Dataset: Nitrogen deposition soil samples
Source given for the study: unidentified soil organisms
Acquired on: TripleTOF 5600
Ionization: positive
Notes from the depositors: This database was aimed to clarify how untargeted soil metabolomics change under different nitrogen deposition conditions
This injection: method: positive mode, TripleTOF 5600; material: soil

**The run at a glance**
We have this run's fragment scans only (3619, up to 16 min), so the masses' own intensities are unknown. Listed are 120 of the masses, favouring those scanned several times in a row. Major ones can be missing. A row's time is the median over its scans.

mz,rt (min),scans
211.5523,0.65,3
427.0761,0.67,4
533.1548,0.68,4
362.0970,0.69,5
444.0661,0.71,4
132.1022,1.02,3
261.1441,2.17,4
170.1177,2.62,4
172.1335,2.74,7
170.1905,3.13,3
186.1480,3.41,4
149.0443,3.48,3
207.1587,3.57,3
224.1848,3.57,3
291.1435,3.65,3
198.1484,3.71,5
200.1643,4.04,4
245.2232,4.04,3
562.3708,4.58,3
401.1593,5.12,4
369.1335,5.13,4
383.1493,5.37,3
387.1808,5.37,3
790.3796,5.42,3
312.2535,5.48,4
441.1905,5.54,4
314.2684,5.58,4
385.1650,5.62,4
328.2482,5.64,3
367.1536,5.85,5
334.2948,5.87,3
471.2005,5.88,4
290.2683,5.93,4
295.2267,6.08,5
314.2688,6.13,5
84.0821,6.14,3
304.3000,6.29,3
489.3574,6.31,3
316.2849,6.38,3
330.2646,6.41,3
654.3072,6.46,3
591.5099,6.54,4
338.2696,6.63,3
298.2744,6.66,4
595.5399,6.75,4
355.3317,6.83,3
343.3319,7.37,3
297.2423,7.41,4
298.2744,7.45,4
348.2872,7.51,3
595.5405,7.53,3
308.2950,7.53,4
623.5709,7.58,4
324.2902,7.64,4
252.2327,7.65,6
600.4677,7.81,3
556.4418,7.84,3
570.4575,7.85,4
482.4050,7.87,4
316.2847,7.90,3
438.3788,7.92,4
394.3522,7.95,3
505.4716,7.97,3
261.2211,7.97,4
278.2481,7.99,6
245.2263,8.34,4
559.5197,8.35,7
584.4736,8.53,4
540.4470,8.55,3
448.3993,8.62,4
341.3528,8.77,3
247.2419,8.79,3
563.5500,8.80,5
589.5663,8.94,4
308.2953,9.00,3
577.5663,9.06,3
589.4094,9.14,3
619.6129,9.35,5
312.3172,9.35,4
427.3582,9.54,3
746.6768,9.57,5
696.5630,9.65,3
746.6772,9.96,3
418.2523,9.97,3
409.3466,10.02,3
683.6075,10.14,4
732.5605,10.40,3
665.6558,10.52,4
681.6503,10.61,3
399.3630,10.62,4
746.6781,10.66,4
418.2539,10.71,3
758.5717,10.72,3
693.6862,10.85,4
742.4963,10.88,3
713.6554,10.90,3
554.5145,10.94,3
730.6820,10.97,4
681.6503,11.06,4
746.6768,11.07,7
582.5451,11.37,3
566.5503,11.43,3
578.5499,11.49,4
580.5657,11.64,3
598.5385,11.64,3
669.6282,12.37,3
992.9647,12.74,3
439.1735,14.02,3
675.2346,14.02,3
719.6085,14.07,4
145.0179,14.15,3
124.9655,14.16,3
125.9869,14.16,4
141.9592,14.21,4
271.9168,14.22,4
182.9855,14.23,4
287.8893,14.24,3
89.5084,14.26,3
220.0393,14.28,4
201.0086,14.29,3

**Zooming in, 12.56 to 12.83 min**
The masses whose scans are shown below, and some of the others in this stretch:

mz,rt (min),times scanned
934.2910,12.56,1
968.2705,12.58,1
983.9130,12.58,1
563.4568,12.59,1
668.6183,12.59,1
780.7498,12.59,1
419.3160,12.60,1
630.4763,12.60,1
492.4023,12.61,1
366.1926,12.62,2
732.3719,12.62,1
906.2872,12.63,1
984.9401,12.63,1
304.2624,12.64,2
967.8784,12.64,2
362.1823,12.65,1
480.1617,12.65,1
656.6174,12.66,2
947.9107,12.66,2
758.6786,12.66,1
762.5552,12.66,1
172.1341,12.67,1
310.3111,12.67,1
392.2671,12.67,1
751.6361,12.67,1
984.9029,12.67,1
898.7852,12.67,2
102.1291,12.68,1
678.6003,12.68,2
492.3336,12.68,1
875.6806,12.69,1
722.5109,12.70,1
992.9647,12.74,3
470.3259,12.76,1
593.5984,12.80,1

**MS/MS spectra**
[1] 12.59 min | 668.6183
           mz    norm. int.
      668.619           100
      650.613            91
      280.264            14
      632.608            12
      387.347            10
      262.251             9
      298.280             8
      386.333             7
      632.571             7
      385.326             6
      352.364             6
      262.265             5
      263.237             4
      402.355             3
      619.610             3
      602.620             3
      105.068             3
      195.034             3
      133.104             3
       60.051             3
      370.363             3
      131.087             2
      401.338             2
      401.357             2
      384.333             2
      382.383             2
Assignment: Likely formula C41H81NO5 ([M+H]+, ion C41H82NO5+). Confidence 0.92. Class: Sphingolipids. This scan alone may not settle the call.
Assigned peaks: 263.237 = C18H31O+; 280.264 = C18H34NO+; 387.347 = C23H47O4+; 650.613 = C41H80NO4+; 668.619 = C41H82NO5+ (precursor)

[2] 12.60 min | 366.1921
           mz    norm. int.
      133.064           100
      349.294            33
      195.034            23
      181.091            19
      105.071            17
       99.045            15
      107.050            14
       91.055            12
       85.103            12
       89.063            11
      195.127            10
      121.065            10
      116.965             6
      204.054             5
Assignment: Fragments with one fitting formula: 107.050 C7H7O+, 105.071 C8H9+, 91.055 C7H7+.

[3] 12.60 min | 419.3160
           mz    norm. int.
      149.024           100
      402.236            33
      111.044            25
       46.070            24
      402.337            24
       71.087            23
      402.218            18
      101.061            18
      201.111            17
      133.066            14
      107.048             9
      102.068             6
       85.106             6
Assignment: Likely formula C26H42O4 ([M+H]+, ion C26H43O4+). Confidence 0.72. Class: Benzene and substituted derivatives.
Assigned peaks: 71.087 = C5H11+; 101.061 = C5H9O2+; 111.044 = C6H7O2+; 133.066 = C9H9O+; 149.024 = C8H5O3+

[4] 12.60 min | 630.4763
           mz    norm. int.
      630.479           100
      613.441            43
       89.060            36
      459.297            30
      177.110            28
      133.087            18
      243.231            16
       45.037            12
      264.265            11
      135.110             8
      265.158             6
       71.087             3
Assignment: Best ion formula, uncertain: C31H68NO11+.

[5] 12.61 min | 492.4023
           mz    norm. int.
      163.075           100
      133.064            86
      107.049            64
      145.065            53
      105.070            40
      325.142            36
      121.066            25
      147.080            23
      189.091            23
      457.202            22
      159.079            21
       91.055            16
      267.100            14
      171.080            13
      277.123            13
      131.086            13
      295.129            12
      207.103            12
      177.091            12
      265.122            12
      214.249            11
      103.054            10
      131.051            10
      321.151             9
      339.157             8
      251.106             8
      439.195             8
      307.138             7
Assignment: Tentative formulas, best first: C30H54NO4+ 0.18. Fragments with one fitting formula: 131.086 C10H11+, 121.066 C8H9O+, 105.070 C8H9+, 103.054 C8H7+, 91.055 C7H7+.

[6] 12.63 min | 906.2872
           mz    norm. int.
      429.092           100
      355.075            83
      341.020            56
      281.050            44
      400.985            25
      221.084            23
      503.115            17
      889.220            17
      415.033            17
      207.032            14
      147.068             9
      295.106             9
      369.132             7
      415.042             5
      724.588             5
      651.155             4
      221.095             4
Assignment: Likely siloxane background ion. Confidence 0.95.

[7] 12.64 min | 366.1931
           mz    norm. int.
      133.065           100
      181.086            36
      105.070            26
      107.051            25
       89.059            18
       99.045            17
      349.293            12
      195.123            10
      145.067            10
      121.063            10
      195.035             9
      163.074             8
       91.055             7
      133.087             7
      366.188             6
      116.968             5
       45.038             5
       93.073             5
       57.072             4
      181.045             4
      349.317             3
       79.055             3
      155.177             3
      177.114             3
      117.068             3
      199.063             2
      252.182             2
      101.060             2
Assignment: Fragments with one fitting formula: 133.087 C6H13O3+, 105.070 C8H9+, 99.045 C5H7O2+, 89.059 C4H9O2+.

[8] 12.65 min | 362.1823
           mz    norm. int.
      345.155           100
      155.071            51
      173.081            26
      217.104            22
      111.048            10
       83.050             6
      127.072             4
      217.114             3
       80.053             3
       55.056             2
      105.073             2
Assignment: [M+NH4]+ of C16H24O8; best candidate, uncertain: 1,4,11,14-tetraoxacycloicosane-5,10,15,20-tetrone, O=C1CCCCC(=O)OCCOC(=O)CCCCC(=O)OCCO1. Confidence 0.54. Class: Carboxylic acids and derivatives.
Assigned peaks: 155.071 = C8H11O3+; 173.081 = C8H13O4+; 345.155 = C16H25O8+
Candidates for C16H24O8 [M+NH4]+, with the chance of each: 1,4,11,14-tetraoxacycloicosane-5,10,15,20-tetrone, O=C1CCCCC(=O)OCCOC(=O)CCCCC(=O)OCCO1 (0.54); 1,6,11,16-tetraoxacycloicosane-2,5,12,15-tetrone, O=C1CCC(=O)OCCCCOC(=O)CCC(=O)OCCCCO1 (0.03); none of these (0.43)

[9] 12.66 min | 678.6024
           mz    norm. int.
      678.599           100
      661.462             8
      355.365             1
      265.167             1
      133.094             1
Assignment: Best ion formula, uncertain: C40H81NNaO5+. Another ion of the same compound would help confirm this.

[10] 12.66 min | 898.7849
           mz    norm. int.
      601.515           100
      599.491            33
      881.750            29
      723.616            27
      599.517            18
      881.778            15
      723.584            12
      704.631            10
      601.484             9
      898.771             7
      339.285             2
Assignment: The ion is C57H104NO6+. This scan alone may not settle the call.

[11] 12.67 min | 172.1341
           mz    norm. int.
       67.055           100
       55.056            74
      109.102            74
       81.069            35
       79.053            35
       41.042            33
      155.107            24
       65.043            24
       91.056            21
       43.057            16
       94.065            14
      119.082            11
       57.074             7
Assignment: Likely formula C9H17NO2 ([M+H]+, ion C9H18NO2+). Confidence 0.85.
Assigned peaks: 67.055 = C5H7+; 79.053 = C6H7+; 81.069 = C6H9+; 94.065 = C6H8N+; 109.102 = C8H13+; 155.107 = C9H15O2+
Candidates for C9H17NO2 [M+H]+, with the chance of each: 9-oxononanamide, NC(=O)CCCCCCCC=O (0.10); none of these (0.90)

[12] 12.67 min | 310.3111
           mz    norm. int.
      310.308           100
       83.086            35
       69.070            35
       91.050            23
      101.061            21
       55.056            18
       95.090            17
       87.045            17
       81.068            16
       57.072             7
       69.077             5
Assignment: Fragments with one fitting formula: 101.061 C5H9O2+, 83.086 C6H11+, 69.070 C5H9+.

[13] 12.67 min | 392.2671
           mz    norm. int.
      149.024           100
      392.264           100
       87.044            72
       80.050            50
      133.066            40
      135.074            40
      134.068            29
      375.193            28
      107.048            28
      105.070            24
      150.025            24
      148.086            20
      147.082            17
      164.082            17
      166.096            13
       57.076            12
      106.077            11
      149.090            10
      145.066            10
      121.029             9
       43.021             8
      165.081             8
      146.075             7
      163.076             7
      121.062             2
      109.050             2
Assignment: Fragments with one fitting formula: 105.070 C8H9+, 87.044 C4H7O2+, 80.050 C5H6N+.

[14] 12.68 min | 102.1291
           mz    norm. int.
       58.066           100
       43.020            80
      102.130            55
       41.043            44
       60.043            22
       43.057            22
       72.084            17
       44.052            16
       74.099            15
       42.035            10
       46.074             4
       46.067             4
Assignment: Likely formula C6H15N ([M+H]+, ion C6H16N+). Some main peaks are unassigned, so the spectrum may be mixed.

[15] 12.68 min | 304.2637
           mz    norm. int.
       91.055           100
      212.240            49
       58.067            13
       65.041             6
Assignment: Best ion formula, uncertain: C20H34NO+. This spectrum alone may not be enough to confirm it. Confidence 0.76.
Assigned peaks: 91.055 = C7H7+

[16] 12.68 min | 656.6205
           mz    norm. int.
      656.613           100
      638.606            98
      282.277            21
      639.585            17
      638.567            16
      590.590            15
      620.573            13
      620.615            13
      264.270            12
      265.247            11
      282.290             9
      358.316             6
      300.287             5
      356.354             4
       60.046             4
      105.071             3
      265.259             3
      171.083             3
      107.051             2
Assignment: Tentative formulas, best first: C40H82NO5+ 0.64. The first would be C40H78O5 as [M+NH4]+. Under C40H82NO5+: fragments: 638.606 C40H80NO4+, 590.590 C39H76NO2+, 356.354 C22H46NO2+, 264.270 C18H34N+.

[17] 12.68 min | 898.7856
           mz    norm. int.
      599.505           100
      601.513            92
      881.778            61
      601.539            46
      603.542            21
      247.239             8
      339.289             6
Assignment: The ion is C57H104NO6+. Confidence 1.00. Class: Glycerolipids.
Assigned peaks: 339.289 = C21H39O3+; 599.505 = C39H67O4+; 601.539 = C36H73O6+

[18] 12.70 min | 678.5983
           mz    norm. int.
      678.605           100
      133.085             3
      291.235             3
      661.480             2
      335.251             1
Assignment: Best ion formula, uncertain: C40H81NNaO5+. Another ion of the same compound would help confirm this.

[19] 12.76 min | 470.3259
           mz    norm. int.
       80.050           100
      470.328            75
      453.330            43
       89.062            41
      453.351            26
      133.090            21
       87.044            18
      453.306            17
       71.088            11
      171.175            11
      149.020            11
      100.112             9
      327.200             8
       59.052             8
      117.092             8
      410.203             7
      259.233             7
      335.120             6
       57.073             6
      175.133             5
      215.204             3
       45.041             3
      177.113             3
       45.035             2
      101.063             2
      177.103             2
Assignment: Best ion formula, uncertain: C29H44NO4+.

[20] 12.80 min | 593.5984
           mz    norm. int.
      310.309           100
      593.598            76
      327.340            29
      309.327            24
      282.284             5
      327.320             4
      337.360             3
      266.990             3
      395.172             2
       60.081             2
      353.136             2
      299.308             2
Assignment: [M+H]+ of C38H76N2O2; probably CCCCCCCCCCCCCCCCCC(=O)NCCNC(=O)CCCCCCCCCCCCCCCCC or a near isomer. Confidence 0.74. Class: Fatty Acyls.
Assigned peaks: 309.327 = C20H41N2+; 310.309 = C20H40NO+; 593.598 = C38H77N2O2+ (precursor)

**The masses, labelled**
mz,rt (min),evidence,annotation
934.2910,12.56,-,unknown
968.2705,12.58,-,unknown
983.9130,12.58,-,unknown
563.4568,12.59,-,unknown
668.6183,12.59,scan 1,probably C41H81NO5 [M+H]+
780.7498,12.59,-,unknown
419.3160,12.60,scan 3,probably C26H42O4 [M+H]+
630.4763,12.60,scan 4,tentatively C31H68NO11+
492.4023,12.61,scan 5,unknown
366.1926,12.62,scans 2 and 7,unknown
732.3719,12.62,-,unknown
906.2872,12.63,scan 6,probably a siloxane background ion
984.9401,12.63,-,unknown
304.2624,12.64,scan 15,tentatively C20H34NO+
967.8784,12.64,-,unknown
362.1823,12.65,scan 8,"tentatively 1,4,11,14-tetraoxacycloicosane-5,10,15,20-tetrone, C16H24O8 [M+NH4]+, usually a lab contaminant"
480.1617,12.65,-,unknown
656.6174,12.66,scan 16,unknown
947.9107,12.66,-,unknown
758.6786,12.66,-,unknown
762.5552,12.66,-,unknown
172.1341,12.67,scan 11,probably C9H17NO2 [M+H]+
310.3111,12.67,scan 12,unknown
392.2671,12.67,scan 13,unknown
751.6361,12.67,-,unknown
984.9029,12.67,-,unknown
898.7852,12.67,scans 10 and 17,probably C57H104NO6+
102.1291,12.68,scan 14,probably C6H15N [M+H]+ (the spectrum may be mixed)
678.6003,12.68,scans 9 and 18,tentatively C40H81NNaO5+
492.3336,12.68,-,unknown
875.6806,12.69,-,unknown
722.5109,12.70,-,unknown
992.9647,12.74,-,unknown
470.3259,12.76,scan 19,tentatively C29H44NO4+
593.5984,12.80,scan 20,"likely CCCCCCCCCCCCCCCCCC(=O)NCCNC(=O)CCCCCCCCCCCCCCCCC or an isomer, C38H76N2O2 [M+H]+, usually a lab contaminant"